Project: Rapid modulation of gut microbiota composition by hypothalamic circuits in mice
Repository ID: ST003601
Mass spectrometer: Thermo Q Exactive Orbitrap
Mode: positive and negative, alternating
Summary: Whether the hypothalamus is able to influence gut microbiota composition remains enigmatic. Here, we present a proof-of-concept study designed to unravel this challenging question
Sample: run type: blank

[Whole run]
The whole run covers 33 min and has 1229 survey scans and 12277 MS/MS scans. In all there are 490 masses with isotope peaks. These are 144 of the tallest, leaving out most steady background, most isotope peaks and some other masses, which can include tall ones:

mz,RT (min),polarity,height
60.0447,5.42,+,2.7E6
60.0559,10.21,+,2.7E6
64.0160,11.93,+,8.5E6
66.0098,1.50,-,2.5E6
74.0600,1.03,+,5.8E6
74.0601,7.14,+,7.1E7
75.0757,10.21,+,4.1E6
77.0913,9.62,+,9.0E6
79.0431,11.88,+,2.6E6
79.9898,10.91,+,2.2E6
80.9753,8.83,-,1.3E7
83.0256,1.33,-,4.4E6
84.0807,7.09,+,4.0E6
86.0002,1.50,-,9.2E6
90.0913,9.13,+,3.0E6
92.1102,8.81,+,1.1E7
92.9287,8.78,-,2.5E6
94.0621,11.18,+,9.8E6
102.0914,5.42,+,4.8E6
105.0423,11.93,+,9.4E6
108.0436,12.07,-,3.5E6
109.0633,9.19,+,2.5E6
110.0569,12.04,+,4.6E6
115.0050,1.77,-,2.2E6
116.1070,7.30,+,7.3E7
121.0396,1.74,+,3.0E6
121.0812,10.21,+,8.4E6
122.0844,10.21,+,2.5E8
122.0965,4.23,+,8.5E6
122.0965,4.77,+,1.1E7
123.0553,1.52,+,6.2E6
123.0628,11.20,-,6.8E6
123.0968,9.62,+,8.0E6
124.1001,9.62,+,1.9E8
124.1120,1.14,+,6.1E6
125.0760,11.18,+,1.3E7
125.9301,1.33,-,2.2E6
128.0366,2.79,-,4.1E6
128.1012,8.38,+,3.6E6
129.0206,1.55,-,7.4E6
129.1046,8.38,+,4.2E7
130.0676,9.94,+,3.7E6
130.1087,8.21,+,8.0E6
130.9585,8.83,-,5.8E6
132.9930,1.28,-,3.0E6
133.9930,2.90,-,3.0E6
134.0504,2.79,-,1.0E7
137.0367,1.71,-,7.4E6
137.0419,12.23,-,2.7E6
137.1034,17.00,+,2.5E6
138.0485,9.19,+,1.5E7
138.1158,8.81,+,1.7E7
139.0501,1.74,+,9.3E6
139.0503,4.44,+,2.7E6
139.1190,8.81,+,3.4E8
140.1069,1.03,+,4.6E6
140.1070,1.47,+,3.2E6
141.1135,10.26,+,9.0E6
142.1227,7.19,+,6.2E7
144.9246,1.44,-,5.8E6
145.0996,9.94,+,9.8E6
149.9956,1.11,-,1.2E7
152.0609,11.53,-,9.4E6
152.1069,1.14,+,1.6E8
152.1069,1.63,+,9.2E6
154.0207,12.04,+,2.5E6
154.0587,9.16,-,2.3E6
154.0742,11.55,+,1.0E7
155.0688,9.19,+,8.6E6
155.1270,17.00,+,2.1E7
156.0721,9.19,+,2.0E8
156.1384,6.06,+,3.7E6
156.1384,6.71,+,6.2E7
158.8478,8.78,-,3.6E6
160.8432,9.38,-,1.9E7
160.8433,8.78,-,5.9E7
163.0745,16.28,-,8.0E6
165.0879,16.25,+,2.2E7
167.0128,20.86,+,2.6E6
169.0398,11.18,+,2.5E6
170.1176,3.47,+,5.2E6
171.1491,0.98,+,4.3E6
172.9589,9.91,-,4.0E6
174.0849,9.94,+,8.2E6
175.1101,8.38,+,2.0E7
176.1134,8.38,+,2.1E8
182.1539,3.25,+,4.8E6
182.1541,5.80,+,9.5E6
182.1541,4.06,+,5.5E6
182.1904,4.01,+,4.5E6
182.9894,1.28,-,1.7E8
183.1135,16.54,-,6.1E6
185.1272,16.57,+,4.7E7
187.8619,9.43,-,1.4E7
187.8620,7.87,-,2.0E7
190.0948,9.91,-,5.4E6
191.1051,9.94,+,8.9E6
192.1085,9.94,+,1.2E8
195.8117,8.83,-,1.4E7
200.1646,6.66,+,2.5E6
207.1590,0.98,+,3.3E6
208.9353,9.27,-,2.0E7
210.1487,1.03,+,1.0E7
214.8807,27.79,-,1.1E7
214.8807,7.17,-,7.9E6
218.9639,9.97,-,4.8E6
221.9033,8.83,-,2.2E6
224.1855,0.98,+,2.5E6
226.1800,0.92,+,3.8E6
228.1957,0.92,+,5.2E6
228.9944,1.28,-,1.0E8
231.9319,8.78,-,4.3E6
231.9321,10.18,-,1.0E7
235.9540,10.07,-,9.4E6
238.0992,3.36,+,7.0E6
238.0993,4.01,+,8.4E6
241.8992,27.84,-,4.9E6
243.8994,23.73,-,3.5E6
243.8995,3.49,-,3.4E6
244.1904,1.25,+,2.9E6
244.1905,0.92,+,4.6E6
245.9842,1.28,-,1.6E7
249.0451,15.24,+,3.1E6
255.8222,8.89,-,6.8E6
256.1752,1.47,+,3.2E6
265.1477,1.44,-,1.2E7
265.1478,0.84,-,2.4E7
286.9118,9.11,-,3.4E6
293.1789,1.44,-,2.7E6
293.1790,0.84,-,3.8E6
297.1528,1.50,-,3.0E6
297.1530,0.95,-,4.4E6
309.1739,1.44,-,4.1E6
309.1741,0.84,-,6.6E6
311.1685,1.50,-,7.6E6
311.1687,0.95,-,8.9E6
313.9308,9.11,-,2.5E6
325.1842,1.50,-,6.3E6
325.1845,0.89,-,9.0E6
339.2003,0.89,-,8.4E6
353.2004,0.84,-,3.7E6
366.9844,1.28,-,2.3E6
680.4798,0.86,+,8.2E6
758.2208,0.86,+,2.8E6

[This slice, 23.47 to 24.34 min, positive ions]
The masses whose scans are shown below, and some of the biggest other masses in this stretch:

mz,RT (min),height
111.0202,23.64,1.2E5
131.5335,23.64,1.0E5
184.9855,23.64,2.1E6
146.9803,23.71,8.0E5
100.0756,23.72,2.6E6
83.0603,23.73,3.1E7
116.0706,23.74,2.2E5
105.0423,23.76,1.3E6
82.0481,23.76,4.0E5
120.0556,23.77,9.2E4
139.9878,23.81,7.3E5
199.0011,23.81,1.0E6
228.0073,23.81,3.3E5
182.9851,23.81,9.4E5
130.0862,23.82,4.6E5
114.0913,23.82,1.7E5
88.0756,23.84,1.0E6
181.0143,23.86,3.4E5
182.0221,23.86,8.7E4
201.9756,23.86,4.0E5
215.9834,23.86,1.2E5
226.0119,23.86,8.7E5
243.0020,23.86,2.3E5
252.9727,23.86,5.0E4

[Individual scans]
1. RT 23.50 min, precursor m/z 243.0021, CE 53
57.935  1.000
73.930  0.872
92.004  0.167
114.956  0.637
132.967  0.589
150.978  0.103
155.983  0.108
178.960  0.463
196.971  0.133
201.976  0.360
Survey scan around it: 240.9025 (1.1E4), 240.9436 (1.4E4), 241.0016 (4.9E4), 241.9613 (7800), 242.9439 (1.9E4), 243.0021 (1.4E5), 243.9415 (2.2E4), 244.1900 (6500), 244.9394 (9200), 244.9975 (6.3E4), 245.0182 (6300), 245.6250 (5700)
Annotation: Likely inorganic or metal-containing ion.

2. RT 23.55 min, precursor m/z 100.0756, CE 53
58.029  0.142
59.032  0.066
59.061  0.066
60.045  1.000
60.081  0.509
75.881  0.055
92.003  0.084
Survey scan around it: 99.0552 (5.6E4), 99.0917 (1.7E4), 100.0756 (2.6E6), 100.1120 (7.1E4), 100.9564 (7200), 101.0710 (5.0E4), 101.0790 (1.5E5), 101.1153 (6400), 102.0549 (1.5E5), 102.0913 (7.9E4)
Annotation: The ion is C5H10NO+.
Peaks:
60.045: C2H6NO+ loss of C3H4
58.029: C2H4NO+ loss of C3H6

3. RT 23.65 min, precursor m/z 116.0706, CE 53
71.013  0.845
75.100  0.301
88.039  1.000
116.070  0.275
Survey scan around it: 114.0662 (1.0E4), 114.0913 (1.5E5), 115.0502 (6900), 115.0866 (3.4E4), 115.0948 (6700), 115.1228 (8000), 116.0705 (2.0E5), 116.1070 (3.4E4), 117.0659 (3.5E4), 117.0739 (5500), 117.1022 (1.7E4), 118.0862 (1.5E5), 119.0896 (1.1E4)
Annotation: C5H10NO2+; most likely C5H9NO2 as [M+H]+. No structure assigned.
Peaks:
116.070: C5H10NO2+ (precursor)
88.039: C3H6NO2+ loss of C2H4
71.013: C3H3O2+ loss of C2H7N
Ranked candidates for C5H9NO2 [M+H]+:
3-ethoxyprop-2-enamide, CCOC=CC(N)=O: 12%
none of these: 88%

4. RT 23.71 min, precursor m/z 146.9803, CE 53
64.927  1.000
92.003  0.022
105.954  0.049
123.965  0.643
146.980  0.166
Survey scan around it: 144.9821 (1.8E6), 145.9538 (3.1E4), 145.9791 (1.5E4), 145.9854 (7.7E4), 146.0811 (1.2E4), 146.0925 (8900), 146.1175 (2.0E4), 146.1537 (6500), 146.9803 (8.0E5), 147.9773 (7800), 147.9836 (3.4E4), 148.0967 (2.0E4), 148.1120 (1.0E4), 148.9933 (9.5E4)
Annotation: Likely inorganic or metal-containing ion.

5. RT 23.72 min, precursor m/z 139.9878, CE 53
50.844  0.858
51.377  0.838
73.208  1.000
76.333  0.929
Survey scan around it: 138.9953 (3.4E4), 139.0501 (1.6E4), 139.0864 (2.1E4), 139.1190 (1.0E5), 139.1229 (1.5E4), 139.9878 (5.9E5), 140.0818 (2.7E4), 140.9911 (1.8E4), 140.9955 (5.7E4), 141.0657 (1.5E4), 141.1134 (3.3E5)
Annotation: Likely inorganic or metal-containing ion. This scan alone may not settle the call.

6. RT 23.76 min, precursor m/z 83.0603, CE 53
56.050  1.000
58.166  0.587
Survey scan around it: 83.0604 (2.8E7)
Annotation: C4H7N2+; most likely C4H6N2 as [M+H]+. No structure assigned. This scan alone may not settle the call.
Peaks:
56.050: C3H6N+ loss of HCN
Ranked candidates for C4H6N2 [M+H]+:
Fomepizole, Cc1cn[nH]c1: 31%
4-methylimidazole, Cc1cnc[nH]1: 5%
N-methylpyrazole, Cn1cccn1: 3%
5-methyl-1H-pyrazole, Cc1ccn[nH]1: 3%
1-Methylimidazole, Cn1ccnc1: 3%
none of these: 55%

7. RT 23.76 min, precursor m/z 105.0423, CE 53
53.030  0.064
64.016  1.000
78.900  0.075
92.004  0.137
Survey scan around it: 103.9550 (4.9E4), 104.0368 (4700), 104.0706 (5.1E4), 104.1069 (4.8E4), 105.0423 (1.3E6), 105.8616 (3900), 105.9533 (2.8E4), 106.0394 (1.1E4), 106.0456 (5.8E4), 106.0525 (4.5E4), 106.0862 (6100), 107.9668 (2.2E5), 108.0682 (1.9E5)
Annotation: The ion is C4H6N2Na+. Another ion of the same compound would help confirm this.
Peaks:
64.016: C2H3NNa+ loss of C2H3N

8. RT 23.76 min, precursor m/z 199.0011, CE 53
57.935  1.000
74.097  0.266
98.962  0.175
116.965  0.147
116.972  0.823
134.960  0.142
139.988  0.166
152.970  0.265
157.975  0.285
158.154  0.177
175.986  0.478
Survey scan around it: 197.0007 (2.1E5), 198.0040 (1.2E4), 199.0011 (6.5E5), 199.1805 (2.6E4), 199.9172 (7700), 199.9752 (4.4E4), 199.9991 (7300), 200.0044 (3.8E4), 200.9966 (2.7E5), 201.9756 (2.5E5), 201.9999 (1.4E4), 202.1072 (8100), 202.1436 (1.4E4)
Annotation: Likely inorganic or metal-containing ion.

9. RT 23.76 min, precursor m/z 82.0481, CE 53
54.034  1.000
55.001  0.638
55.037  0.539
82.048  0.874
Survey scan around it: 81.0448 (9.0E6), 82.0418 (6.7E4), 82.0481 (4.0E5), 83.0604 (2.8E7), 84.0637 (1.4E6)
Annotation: The ion is C4H5N2+. What was isolated is the M+1 isotope of that ion.

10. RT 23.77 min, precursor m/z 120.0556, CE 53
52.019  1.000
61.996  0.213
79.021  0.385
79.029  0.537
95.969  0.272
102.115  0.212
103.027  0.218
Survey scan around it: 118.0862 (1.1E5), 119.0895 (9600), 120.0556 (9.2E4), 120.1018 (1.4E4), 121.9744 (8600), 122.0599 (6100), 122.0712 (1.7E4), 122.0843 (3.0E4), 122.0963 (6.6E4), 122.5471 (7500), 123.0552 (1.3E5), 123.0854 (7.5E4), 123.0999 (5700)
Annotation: The ion is C6H6N3+. Another ion of the same compound would help confirm this.
Peaks:
79.029: C4H3N2+ loss of C2H3N
52.019: C3H2N+ loss of C3H4N2

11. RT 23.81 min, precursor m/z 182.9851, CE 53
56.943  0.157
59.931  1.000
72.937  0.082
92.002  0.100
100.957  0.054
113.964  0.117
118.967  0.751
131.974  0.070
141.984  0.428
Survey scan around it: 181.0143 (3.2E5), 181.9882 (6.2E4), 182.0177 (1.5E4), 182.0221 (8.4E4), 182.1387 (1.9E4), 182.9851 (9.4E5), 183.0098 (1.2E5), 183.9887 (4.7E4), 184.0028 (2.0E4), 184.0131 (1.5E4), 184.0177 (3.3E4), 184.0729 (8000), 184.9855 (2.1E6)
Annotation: Likely inorganic or metal-containing ion.

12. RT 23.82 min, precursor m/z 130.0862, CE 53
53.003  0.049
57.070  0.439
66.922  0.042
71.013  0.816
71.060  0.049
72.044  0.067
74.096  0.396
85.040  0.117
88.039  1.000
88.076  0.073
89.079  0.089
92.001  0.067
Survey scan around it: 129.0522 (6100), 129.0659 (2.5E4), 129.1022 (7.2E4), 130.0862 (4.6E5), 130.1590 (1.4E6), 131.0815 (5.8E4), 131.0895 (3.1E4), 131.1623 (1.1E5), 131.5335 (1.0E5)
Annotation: C6H12NO2+; most likely C6H11NO2 as [M+H]+. No structure assigned.
Peaks:
88.076: C4H10NO+ loss of C2H2O
88.039: C3H6NO2+ loss of C3H6
74.096: C4H12N+ loss of C2O2
72.044: C3H6NO+ loss of C3H6O
71.013: C3H3O2+ loss of C3H9N
57.070: C4H9+ loss of C2H3NO2
53.003: C3HO+
Ranked candidates for C6H11NO2 [M+H]+:
CC(C)NC(=O)C=CO (in silico): 9%
3-propoxyprop-2-enamide, CCCOC=CC(N)=O: 3%
3-hydroxy-N-propylprop-2-enamide, CCCNC(=O)C=CO: 3%
none of these: 85%

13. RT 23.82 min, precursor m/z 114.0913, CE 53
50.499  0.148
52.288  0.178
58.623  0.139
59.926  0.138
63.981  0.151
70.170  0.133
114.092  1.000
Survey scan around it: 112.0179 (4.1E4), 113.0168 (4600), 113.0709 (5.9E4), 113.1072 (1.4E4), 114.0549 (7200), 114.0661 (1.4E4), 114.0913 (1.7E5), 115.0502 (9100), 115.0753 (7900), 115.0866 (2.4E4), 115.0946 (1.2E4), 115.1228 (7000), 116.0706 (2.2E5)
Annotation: Ion formula probably C6H12NO+. This scan alone may not settle the call.

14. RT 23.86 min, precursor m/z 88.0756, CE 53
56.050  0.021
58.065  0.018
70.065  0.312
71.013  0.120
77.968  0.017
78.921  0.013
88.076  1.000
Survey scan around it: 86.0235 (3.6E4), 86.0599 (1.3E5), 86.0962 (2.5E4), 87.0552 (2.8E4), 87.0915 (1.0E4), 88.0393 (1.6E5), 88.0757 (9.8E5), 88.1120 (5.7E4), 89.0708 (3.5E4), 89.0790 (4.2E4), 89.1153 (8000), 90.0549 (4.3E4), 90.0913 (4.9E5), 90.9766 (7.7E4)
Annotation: C4H10NO+; most likely C4H9NO as [M+H]+. No structure assigned.
Peaks:
88.076: C4H10NO+ (precursor)
70.065: C4H8N+ loss of H2O
58.065: C3H8N+ loss of CH2O
56.050: C3H6N+ loss of CH4O
Ranked candidates for C4H9NO [M+H]+:
2-(1-Aziridinyl)ethanol, OCCN1CC1: 15%
pyrrolidin-3-ol, OC1CCNC1: 6%
Morpholine, C1COCCN1: 6%
3-aminobutan-2-one, CC(=O)C(C)N: 4%
none of these: 69%

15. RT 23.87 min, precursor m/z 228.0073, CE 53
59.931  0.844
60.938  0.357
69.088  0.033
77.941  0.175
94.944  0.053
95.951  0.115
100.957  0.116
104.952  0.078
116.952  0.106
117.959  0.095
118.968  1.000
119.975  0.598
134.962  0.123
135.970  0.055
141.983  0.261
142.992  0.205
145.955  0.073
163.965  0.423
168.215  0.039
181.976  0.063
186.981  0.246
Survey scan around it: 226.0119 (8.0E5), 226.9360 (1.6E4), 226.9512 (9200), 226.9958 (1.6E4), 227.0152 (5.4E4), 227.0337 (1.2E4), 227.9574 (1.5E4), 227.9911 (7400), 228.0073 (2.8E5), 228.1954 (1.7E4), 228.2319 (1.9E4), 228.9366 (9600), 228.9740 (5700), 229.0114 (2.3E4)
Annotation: Likely inorganic or metal-containing ion.

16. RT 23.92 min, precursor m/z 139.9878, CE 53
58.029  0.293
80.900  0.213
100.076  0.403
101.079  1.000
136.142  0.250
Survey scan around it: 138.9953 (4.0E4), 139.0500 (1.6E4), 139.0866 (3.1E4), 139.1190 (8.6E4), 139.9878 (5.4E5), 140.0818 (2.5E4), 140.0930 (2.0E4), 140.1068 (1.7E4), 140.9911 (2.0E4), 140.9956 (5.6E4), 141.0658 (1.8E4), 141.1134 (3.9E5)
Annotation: Not annotated.

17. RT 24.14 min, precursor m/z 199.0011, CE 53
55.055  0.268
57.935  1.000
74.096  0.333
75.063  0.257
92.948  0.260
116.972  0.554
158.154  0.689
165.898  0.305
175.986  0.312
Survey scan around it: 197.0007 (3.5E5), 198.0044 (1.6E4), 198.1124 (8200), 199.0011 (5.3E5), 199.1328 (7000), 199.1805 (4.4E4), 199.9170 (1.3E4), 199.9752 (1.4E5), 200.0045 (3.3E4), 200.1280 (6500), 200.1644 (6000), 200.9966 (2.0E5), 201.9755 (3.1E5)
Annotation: Likely inorganic or metal-containing ion. This scan alone may not settle the call.

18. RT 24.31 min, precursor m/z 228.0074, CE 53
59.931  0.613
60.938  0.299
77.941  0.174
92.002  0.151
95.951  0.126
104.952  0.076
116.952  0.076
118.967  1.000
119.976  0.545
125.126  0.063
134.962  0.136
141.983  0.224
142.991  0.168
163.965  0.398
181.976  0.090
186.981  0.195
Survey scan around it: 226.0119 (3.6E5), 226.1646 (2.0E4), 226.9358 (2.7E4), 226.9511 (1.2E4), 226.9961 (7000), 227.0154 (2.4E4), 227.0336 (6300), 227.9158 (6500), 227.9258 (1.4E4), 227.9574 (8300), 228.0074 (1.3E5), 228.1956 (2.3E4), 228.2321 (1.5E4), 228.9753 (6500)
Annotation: Likely inorganic or metal-containing ion.

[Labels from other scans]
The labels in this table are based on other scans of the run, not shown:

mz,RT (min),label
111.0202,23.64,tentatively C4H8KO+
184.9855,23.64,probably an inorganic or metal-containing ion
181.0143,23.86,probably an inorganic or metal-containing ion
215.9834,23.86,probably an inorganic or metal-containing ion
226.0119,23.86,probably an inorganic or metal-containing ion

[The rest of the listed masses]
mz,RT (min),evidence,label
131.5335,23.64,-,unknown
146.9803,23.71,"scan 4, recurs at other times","probably an inorganic or metal-containing ion (perhaps background, or a peak's tail)"
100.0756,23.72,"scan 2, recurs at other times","C5H10NO+ (perhaps background, or a peak's tail)"
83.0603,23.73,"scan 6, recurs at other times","probably C4H6N2 [M+H]+ (perhaps background, or a peak's tail)"
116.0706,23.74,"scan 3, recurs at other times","probably C5H9NO2 [M+H]+ (perhaps background, or a peak's tail)"
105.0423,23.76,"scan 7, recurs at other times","probably C4H6N2Na+ (perhaps background, or a peak's tail)"
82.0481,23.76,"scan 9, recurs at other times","perhaps an isotope peak of C4H5N2+ (perhaps background, or a peak's tail)"
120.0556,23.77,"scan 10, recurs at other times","probably C6H6N3+ (perhaps background, or a peak's tail)"
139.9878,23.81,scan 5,probably an inorganic or metal-containing ion
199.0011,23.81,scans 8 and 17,probably an inorganic or metal-containing ion
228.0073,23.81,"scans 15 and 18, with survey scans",probably an isotope peak of 226.0119
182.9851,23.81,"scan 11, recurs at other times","probably an inorganic or metal-containing ion (perhaps background, or a peak's tail)"
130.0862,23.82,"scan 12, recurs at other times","probably C6H11NO2 [M+H]+ (perhaps background, or a peak's tail)"
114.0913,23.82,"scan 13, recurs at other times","tentatively C6H12NO+ (perhaps background, or a peak's tail)"
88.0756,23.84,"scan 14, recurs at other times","probably C4H9NO [M+H]+ (perhaps background, or a peak's tail)"
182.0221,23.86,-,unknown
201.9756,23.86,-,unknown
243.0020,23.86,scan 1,probably an inorganic or metal-containing ion
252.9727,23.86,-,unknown